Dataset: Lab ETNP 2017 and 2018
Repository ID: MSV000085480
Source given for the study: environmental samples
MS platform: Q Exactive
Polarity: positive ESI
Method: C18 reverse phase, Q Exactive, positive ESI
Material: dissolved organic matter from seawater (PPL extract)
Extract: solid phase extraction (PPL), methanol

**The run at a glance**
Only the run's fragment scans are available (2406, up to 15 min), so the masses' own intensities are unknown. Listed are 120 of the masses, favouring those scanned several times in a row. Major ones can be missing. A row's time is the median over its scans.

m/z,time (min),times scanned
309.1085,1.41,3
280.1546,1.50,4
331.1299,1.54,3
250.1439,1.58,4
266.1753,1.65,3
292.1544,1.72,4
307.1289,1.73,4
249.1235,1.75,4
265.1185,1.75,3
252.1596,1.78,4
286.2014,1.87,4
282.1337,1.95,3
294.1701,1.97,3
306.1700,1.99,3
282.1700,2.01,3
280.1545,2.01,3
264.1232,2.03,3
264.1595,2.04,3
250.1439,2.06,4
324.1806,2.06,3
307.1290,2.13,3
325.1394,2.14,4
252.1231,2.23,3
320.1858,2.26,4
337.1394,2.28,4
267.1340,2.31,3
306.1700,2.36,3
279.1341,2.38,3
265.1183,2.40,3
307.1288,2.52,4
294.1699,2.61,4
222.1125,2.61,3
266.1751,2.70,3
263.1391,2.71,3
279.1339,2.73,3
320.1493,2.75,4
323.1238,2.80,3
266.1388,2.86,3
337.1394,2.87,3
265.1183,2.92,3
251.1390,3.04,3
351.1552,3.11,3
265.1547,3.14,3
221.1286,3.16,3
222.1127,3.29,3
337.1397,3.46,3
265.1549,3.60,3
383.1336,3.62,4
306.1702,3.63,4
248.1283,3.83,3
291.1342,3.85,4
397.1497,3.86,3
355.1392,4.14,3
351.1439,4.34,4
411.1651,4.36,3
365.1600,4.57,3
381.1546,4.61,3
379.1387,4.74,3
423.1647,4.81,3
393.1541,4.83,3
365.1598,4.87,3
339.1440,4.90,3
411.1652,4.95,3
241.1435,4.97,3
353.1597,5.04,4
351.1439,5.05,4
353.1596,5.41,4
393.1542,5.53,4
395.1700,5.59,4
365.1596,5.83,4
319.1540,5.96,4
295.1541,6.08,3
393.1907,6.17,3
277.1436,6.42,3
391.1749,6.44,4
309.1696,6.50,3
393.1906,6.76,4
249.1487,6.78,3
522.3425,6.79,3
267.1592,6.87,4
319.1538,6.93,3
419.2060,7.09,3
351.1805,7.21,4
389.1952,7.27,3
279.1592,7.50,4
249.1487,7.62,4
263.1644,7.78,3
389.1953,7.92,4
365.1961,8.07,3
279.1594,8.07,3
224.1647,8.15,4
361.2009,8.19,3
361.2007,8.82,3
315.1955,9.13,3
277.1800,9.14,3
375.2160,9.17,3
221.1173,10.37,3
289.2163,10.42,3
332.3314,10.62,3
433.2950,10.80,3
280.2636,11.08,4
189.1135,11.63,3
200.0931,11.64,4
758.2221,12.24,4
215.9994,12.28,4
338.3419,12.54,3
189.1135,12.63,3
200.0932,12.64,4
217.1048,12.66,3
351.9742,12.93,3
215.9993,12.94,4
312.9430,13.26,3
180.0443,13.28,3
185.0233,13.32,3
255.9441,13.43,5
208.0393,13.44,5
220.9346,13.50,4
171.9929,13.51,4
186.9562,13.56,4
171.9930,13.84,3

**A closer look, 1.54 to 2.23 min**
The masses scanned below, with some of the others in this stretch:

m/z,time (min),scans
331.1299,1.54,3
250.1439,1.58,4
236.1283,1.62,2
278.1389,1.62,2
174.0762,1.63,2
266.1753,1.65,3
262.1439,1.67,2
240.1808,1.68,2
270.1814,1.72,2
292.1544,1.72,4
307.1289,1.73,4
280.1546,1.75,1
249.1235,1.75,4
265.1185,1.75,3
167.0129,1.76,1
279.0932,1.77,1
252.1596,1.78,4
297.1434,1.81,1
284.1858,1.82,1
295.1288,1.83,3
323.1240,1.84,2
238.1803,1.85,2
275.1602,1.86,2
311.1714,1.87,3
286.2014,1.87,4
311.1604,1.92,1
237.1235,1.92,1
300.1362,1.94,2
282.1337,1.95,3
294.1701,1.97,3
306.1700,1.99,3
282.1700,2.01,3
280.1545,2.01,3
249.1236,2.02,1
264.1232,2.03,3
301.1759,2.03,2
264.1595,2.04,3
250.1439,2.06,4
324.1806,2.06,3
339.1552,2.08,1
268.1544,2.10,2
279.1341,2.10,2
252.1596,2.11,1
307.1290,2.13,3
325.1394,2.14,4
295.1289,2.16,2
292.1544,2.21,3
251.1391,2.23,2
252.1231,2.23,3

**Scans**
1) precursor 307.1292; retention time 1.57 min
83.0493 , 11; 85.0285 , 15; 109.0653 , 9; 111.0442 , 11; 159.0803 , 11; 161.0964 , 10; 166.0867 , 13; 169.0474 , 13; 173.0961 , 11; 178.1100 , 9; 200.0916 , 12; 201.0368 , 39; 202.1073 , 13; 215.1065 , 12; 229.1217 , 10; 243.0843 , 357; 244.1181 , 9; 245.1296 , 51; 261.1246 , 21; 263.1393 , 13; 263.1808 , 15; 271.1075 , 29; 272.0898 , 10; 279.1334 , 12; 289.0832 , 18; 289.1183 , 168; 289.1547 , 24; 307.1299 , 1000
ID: The ion is C15H19N2O5+. This scan alone may not settle the call.

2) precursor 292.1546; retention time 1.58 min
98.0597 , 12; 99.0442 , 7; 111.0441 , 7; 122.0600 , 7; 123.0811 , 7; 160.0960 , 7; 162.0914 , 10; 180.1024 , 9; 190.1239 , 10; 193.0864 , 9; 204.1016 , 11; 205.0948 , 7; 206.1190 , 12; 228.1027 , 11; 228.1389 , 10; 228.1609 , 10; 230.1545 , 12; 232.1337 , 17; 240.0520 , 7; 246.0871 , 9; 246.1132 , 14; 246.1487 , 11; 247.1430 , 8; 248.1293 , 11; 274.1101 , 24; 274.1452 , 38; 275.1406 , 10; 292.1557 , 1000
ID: Likely formula C16H21NO4 ([M+H]+, ion C16H22NO4+). (p = 0.72).
Peaks:
  98.0597: C5H8NO+
  99.0442: C5H7O2+
  111.0441: C6H7O2+
  122.0600: C7H8NO+
  123.0811: C8H11O+
  160.0960: C7H14NO3+
  162.0914: C10H12NO+
  180.1024: C10H14NO2+
  193.0864: C11H13O3+ (loss of C5H9NO)
  204.1016: C12H14NO2+ (loss of C4H8O2)
  228.1027: C14H14NO2+
  228.1389: C15H18NO+ (loss of CH2O2 + H2O)
  230.1545: C15H20NO+ (loss of CH2O3)
  232.1337: C14H18NO2+ (loss of C2H4O2)
  246.1132: C14H16NO3+ (loss of C2H6O)
  246.1487: C15H20NO2+ (loss of CH2O2)
  248.1293: C14H18NO3+ (loss of C2H4O)
  292.1557: C16H22NO4+ (precursor)

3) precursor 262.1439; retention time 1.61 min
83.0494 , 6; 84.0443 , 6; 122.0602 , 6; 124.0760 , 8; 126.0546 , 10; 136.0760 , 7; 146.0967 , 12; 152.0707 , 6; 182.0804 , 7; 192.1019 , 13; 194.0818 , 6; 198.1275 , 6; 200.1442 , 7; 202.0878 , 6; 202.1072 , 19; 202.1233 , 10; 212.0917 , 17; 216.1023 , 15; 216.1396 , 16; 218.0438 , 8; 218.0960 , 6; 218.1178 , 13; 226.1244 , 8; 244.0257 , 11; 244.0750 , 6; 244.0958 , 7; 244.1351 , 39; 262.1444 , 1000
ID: The ion is C15H20NO3+.

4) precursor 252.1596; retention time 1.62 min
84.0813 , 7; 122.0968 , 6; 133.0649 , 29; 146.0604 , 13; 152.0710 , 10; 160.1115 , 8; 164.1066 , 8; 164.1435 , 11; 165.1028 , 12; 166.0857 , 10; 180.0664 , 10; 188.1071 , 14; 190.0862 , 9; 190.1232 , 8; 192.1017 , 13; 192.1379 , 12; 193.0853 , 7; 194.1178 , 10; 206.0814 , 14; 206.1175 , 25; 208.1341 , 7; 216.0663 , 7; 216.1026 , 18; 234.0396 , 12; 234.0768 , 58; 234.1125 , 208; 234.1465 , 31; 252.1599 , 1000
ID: Tentative composition C14H22NO3+.

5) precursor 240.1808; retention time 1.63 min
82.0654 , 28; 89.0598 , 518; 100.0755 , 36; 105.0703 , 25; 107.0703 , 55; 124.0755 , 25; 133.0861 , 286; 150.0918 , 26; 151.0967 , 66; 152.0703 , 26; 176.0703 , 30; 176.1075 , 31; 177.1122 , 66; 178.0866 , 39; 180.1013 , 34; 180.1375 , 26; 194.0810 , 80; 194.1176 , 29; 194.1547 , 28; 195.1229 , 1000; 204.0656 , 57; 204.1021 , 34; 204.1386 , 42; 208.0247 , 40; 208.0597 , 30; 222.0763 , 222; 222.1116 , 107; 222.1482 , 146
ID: Likely formula C10H22O5 ([M+NH4]+, ion C10H26NO5+). This scan alone may not settle the call. (p = 0.88).
Candidates for C10H22O5 [M+NH4]+, with the chance of each:
  3,6,9,12-Tetraoxatetradecan-1-ol, CCOCCOCCOCCOCCO, p=0.39
  not listed, p=0.61
Peaks:
  89.0598: C4H9O2+
  107.0703: C4H11O3+
  151.0967: C6H15O4+ (loss of C4H11NO)
  177.1122: C8H17O4+
  195.1229: C8H19O5+ (loss of C2H7N)

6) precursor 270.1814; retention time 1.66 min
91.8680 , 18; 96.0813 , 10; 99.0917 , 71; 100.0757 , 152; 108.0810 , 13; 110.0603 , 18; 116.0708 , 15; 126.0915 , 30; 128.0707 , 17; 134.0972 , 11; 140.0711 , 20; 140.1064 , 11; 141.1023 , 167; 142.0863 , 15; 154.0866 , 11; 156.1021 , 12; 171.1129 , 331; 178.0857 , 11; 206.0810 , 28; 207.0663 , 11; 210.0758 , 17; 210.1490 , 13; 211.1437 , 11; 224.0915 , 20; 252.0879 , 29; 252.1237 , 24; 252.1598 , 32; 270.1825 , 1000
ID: Tentative composition C13H24N3O3+. (p = 0.64).
Peaks:
  99.0917: C5H11N2+
  100.0757: C5H10NO+
  108.0810: C7H10N+
  110.0603: C6H8NO+
  116.0708: C5H10NO2+
  126.0915: C7H12NO+
  128.0707: C6H10NO2+
  140.0711: C7H10NO2+
  141.1023: C7H13N2O+
  142.0863: C7H12NO2+
  171.1129: C8H15N2O2+ (loss of C5H9NO)
  210.1490: C12H20NO2+ (loss of CH4N2O)
  270.1825: C13H24N3O3+ (precursor)

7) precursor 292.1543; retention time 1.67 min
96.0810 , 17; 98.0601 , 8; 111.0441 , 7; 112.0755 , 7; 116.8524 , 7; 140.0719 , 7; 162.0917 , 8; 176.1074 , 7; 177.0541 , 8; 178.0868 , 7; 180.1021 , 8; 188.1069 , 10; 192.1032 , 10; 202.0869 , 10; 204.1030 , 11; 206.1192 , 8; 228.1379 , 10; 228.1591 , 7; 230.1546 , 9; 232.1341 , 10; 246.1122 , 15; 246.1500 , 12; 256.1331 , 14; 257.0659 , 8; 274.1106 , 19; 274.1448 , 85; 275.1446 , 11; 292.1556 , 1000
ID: Likely formula C16H21NO4 ([M+H]+, ion C16H22NO4+). (p = 0.71).
Candidates for C16H21NO4 [M+H]+, with the chance of each:
  O=C1CC2CC3C(=O)C4(O)N5CCCC13C4(C2)C(O)CC5, p=0.07
  O=C1C=C2C(O)(CCCN3CCC4=CCC(O)CC423)CO1, p=0.03
  not listed, p=0.90
Peaks:
  96.0810: C6H10N+
  98.0601: C5H8NO+
  111.0441: C6H7O2+
  112.0755: C6H10NO+
  162.0917: C10H12NO+
  176.1074: C11H14NO+
  177.0541: C10H9O3+
  178.0868: C10H12NO2+
  180.1021: C10H14NO2+
  188.1069: C12H14NO+
  202.0869: C12H12NO2+ (loss of C4H10O2)
  204.1030: C12H14NO2+ (loss of C4H8O2)
  228.1379: C15H18NO+ (loss of CH2O2 + H2O)
  230.1546: C15H20NO+ (loss of CH2O3)
  232.1341: C14H18NO2+ (loss of C2H4O2)
  246.1122: C14H16NO3+ (loss of C2H6O)
  246.1500: C15H20NO2+ (loss of CH2O2)
  256.1331: C16H18NO2+ (loss of 2 H2O)
  274.1448: C16H20NO3+ (loss of H2O)
  292.1556: C16H22NO4+ (precursor)

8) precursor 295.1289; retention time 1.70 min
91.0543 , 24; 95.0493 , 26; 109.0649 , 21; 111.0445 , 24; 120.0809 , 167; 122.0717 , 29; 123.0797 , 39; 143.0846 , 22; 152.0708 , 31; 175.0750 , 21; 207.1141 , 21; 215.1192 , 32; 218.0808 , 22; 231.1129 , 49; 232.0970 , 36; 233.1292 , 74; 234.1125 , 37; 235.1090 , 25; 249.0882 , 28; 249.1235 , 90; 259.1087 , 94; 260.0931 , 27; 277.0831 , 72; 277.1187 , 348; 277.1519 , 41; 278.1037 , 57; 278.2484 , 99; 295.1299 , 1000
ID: Likely formula C14H18N2O5 ([M+H]+, ion C14H19N2O5+). (p = 0.75).
Peaks:
  91.0543: C7H7+
  95.0493: C6H7O+
  109.0649: C7H9O+
  111.0445: C6H7O2+
  120.0809: C8H10N+
  123.0797: C8H11O+
  152.0708: C8H10NO2+
  175.0750: C11H11O2+
  218.0808: C12H12NO3+ (loss of C2H7NO2)
  231.1129: C13H15N2O2+ (loss of CH2O2 + H2O)
  232.0970: C13H14NO3+ (loss of CH5NO2)
  233.1292: C13H17N2O2+ (loss of CH2O3)
  234.1125: C13H16NO3+ (loss of CH3NO2)
  249.1235: C13H17N2O3+ (loss of CH2O2)
  259.1087: C14H15N2O3+ (loss of 2 H2O)
  277.1187: C14H17N2O4+ (loss of H2O)
  295.1299: C14H19N2O5+ (precursor)

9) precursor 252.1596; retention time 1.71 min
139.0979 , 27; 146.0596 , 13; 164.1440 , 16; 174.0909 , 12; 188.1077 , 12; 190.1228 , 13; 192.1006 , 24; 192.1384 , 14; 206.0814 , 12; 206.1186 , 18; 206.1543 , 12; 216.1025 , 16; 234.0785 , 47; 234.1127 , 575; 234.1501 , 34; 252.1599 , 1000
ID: Tentative composition C14H22NO3+.

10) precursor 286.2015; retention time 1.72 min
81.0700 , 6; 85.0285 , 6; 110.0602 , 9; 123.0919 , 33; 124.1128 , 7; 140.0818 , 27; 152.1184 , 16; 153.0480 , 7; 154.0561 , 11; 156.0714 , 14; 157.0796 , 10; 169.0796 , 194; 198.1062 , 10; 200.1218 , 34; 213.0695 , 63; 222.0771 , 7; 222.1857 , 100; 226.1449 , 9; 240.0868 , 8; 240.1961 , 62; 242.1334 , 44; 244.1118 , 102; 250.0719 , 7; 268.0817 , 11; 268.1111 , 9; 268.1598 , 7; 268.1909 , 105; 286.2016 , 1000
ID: Tentative composition C15H28NO4+.

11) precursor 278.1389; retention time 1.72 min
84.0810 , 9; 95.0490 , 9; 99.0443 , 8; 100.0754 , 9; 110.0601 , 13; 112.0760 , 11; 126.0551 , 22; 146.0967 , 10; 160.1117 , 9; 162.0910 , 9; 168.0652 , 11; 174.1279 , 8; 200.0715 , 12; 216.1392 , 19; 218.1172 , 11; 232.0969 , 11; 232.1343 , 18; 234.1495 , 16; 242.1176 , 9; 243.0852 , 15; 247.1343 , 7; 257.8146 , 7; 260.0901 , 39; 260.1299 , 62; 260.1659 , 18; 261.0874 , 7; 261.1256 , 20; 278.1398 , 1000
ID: The ion is C15H20NO4+. (p = 1.00).
Peaks:
  84.0810: C5H10N+
  95.0490: C6H7O+
  99.0443: C5H7O2+
  100.0754: C5H10NO+
  110.0601: C6H8NO+
  112.0760: C6H10NO+
  126.0551: C6H8NO2+
  146.0967: C10H12N+
  160.1117: C11H14N+
  162.0910: C10H12NO+
  168.0652: C8H10NO3+
  174.1279: C12H16N+
  200.0715: C12H10NO2+
  216.1392: C14H18NO+ (loss of CH2O3)
  218.1172: C13H16NO2+ (loss of C2H4O2)
  232.0969: C13H14NO3+ (loss of C2H6O)
  232.1343: C14H18NO2+ (loss of CH2O2)
  234.1495: C14H20NO2+ (loss of CO2)
  242.1176: C15H16NO2+ (loss of 2 H2O)
  278.1398: C15H20NO4+ (precursor)

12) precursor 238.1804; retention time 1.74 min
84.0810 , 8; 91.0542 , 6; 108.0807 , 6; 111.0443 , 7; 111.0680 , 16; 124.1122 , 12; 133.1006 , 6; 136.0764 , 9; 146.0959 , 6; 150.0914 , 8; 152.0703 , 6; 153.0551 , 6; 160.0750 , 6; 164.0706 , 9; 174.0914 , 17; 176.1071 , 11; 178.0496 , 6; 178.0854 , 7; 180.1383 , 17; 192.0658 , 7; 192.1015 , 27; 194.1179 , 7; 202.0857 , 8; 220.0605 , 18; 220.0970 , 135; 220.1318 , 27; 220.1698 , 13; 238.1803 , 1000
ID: Small ions: 150.0914 C9H12NO+, 124.1122 C8H14N+, 84.0810 C5H10N+.

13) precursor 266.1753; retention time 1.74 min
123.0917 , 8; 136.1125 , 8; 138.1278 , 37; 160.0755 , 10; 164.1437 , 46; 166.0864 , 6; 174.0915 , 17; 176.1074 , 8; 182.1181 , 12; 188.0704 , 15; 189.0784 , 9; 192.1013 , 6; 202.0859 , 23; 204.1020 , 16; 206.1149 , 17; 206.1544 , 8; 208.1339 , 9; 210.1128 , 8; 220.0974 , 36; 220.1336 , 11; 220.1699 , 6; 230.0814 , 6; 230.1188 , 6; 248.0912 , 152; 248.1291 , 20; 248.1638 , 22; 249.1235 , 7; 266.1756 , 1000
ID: The ion is C15H24NO3+. This scan alone may not settle the call.

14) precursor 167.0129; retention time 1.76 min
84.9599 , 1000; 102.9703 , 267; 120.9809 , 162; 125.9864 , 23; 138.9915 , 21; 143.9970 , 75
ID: Reads as inorganic or metal-containing ion. (p = 0.80)

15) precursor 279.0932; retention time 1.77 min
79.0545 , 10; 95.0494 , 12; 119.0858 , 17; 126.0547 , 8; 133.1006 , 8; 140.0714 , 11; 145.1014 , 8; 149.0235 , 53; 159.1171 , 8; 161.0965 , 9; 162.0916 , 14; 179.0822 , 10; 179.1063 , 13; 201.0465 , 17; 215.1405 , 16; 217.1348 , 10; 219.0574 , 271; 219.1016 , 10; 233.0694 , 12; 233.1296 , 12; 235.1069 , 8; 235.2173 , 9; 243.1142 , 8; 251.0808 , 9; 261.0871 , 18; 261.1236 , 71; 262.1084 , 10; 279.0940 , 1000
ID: Tentative composition C18H16OP+.

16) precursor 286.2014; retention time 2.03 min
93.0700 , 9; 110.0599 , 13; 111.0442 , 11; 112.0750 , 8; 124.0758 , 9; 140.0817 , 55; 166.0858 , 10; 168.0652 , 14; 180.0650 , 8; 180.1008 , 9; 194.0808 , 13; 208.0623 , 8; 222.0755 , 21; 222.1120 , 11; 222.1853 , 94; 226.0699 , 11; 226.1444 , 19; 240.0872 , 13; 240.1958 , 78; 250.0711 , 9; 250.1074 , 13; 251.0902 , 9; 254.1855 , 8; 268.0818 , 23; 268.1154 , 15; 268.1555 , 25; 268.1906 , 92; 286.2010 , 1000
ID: The ion is C15H28NO4+. (p = 0.94). Likely class: Carboxylic acids and derivatives.
Peaks:
  93.0700: C7H9+
  110.0599: C6H8NO+
  111.0442: C6H7O2+
  112.0750: C6H10NO+
  124.0758: C7H10NO+
  222.1853: C14H24NO+ (loss of CH2O2 + H2O)
  226.1444: C12H20NO3+ (loss of C3H8O)
  240.1958: C14H26NO2+ (loss of CH2O2)
  268.1906: C15H26NO3+ (loss of H2O)
  286.2010: C15H28NO4+ (precursor)

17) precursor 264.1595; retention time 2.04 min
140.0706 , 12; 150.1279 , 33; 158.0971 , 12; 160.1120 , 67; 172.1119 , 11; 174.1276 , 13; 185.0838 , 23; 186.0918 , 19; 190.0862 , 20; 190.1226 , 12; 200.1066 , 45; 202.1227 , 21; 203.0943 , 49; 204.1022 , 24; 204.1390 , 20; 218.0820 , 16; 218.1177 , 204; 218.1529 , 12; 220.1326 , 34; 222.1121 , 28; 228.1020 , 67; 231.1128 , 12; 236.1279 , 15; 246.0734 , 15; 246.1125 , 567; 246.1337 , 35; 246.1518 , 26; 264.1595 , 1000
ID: Tentative composition C15H22NO3+. This scan alone may not settle the call.

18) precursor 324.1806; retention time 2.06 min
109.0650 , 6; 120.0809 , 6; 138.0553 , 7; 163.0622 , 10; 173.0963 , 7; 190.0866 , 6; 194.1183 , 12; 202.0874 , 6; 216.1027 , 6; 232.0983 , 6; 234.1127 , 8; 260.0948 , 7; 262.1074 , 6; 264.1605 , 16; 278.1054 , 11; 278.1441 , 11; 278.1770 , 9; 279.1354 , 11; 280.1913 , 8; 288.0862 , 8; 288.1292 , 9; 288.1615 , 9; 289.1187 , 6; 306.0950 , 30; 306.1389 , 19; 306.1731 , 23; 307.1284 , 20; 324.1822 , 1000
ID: Tentative composition C17H26NO5+. This scan alone may not settle the call.

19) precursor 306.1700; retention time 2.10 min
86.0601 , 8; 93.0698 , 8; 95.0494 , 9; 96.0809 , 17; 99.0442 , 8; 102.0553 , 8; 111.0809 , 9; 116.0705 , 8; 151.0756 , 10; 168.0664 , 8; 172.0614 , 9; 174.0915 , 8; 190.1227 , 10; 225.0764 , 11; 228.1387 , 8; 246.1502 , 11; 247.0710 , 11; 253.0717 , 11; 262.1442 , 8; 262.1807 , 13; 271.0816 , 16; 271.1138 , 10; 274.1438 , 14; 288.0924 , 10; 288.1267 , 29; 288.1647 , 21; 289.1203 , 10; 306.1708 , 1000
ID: Tentative composition C17H24NO4+. (p = 0.80).
Peaks:
  86.0601: C4H8NO+
  93.0698: C7H9+
  95.0494: C6H7O+
  96.0809: C6H10N+
  99.0442: C5H7O2+
  102.0553: C4H8NO2+
  111.0809: C7H11O+
  116.0705: C5H10NO2+
  151.0756: C9H11O2+
  168.0664: C8H10NO3+
  172.0614: C7H10NO4+
  174.0915: C11H12NO+
  190.1227: C12H16NO+
  228.1387: C15H18NO+ (loss of C2H6O3)
  262.1442: C15H20NO3+ (loss of C2H4O)
  262.1807: C16H24NO2+ (loss of CO2)
  274.1438: C16H20NO3+ (loss of CH4O)
  306.1708: C17H24NO4+ (precursor)

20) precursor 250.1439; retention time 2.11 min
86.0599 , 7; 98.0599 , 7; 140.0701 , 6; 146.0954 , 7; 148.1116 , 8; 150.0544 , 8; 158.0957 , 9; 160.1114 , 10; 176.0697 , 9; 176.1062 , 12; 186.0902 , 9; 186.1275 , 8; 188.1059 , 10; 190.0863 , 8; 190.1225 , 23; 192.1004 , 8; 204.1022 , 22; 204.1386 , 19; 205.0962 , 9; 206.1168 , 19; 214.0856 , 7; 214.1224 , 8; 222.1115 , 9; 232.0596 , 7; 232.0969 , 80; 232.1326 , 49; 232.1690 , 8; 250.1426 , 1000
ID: The ion is C14H20NO3+. (p = 1.00).
Peaks:
  86.0599: C4H8NO+
  98.0599: C5H8NO+
  140.0701: C7H10NO2+
  148.1116: C10H14N+
  150.0544: C8H8NO2+
  158.0957: C11H12N+ (loss of C3H8O3)
  160.1114: C11H14N+ (loss of C3H6O3)
  176.1062: C11H14NO+ (loss of C3H6O2)
  186.1275: C13H16N+ (loss of CH2O2 + H2O)
  190.0863: C11H12NO2+ (loss of C3H8O)
  190.1225: C12H16NO+ (loss of C2H4O2)
  204.1022: C12H14NO2+ (loss of C2H6O)
  204.1386: C13H18NO+ (loss of CH2O2)
  206.1168: C12H16NO2+ (loss of C2H4O)
  214.1224: C14H16NO+ (loss of 2 H2O)
  232.1326: C14H18NO2+ (loss of H2O)
  250.1426: C14H20NO3+ (precursor)

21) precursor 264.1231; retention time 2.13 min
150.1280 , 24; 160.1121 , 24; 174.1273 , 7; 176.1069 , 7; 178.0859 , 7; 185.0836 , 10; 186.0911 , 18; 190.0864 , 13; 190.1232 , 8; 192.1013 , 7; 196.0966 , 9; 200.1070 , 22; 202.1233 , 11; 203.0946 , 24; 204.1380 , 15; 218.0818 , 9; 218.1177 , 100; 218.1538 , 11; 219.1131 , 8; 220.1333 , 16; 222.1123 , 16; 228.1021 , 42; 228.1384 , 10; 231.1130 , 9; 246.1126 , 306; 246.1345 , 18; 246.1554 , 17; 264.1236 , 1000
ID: The ion is C14H18NO4+. (p = 1.00).
Peaks:
  150.1280: C10H16N+
  160.1121: C11H14N+
  186.0911: C12H12NO+ (loss of C2H6O3)
  190.0864: C11H12NO2+ (loss of C3H6O2)
  200.1070: C13H14NO+ (loss of CH2O2 + H2O)
  218.1177: C13H16NO2+ (loss of CH2O2)
  220.1333: C13H18NO2+ (loss of CO2)
  222.1123: C12H16NO3+ (loss of C2H2O)
  228.1021: C14H14NO2+ (loss of 2 H2O)
  246.1126: C14H16NO3+ (loss of H2O)
  264.1236: C14H18NO4+ (precursor)

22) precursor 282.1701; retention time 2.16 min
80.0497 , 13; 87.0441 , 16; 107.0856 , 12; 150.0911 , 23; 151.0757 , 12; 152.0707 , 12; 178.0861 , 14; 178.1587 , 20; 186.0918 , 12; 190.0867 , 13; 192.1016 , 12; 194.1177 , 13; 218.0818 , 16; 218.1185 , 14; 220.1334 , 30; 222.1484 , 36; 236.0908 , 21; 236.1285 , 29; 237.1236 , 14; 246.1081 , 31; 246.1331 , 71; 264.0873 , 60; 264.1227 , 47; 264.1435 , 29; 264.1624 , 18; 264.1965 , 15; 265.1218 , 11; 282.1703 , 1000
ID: Tentative composition C15H24NO4+. (p = 0.75).
Peaks:
  80.0497: C5H6N+
  87.0441: C4H7O2+
  107.0856: C8H11+
  150.0911: C9H12NO+
  151.0757: C9H11O2+
  152.0707: C8H10NO2+
  178.0861: C10H12NO2+
  178.1587: C12H20N+
  186.0918: C12H12NO+
  192.1016: C11H14NO2+ (loss of C4H10O2)
  194.1177: C11H16NO2+ (loss of C4H8O2)
  218.1185: C13H16NO2+
  220.1334: C13H18NO2+ (loss of C2H6O2)
  222.1484: C13H20NO2+ (loss of C2H4O2)
  236.1285: C13H18NO3+ (loss of C2H6O)
  282.1703: C15H24NO4+ (precursor)

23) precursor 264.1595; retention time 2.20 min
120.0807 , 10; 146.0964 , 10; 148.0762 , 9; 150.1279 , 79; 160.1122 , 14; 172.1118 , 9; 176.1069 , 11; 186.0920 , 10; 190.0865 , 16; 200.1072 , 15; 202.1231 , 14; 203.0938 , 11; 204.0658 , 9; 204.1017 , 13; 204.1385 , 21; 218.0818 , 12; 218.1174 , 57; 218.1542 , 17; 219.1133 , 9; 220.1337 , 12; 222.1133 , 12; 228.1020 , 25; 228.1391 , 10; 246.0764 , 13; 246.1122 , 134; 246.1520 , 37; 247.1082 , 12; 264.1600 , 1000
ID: The ion is C15H22NO3+. (p = 1.00).
Peaks:
  120.0807: C8H10N+
  146.0964: C10H12N+
  148.0762: C9H10NO+
  150.1279: C10H16N+
  160.1122: C11H14N+
  172.1118: C12H14N+ (loss of C3H8O3)
  176.1069: C11H14NO+ (loss of C4H8O2)
  186.0920: C12H12NO+
  190.0865: C11H12NO2+ (loss of C4H10O)
  200.1072: C13H14NO+
  202.1231: C13H16NO+ (loss of C2H6O2)
  204.1017: C12H14NO2+ (loss of C3H8O)
  204.1385: C13H18NO+ (loss of C2H4O2)
  218.1174: C13H16NO2+ (loss of C2H6O)
  218.1542: C14H20NO+ (loss of CH2O2)
  220.1337: C13H18NO2+ (loss of C2H4O)
  222.1133: C12H16NO3+ (loss of C3H6)
  228.1391: C15H18NO+ (loss of 2 H2O)
  264.1600: C15H22NO3+ (precursor)

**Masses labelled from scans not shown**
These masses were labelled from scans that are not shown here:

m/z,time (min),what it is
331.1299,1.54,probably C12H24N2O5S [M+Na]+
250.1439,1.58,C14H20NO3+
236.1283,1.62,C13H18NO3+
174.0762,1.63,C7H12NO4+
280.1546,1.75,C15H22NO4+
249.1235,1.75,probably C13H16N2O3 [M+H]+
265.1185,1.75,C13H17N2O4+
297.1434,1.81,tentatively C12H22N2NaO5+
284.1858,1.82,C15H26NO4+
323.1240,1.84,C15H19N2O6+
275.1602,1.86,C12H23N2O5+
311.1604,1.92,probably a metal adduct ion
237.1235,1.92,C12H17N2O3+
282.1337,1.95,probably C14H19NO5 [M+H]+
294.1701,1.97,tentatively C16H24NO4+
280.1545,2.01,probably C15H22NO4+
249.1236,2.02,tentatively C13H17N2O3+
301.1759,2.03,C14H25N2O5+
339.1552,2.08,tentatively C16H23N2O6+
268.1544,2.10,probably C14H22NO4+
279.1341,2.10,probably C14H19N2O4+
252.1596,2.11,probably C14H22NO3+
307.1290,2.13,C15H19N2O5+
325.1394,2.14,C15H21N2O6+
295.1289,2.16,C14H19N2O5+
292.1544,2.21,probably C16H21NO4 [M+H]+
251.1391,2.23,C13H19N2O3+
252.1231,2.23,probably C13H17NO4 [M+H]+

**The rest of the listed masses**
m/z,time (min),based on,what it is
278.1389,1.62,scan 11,C15H20NO4+
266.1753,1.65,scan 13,probably C15H24NO3+
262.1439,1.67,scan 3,probably C15H20NO3+
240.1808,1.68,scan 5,probably C10H22O5 [M+NH4]+
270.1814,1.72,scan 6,tentatively C13H24N3O3+
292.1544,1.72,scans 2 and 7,probably C16H21NO4 [M+H]+
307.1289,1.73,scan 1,probably C15H19N2O5+
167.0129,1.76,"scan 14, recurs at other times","probably an inorganic or metal-containing ion (perhaps background, or a peak's tail)"
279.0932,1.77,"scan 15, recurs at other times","tentatively C18H16OP+ (perhaps background, or a peak's tail)"
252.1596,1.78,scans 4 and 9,tentatively C14H22NO3+
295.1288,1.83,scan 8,probably C14H18N2O5 [M+H]+
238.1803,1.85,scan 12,unassigned
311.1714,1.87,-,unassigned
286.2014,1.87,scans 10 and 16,tentatively C15H28NO4+
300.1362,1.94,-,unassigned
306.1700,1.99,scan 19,tentatively C17H24NO4+
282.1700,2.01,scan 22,tentatively C15H24NO4+
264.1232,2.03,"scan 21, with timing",probably [M+H-H2O]+ of the molecule that gives 282.1337 (C14H19NO5)
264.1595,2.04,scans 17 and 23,tentatively C15H22NO3+
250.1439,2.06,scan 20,C14H20NO3+
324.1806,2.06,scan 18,tentatively C17H26NO5+

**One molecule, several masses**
- At 1.95 min, 2 masses probably come from one molecule, C14H19NO5: 282.1337 [M+H]+ and 264.1232 [M+H-H2O]+.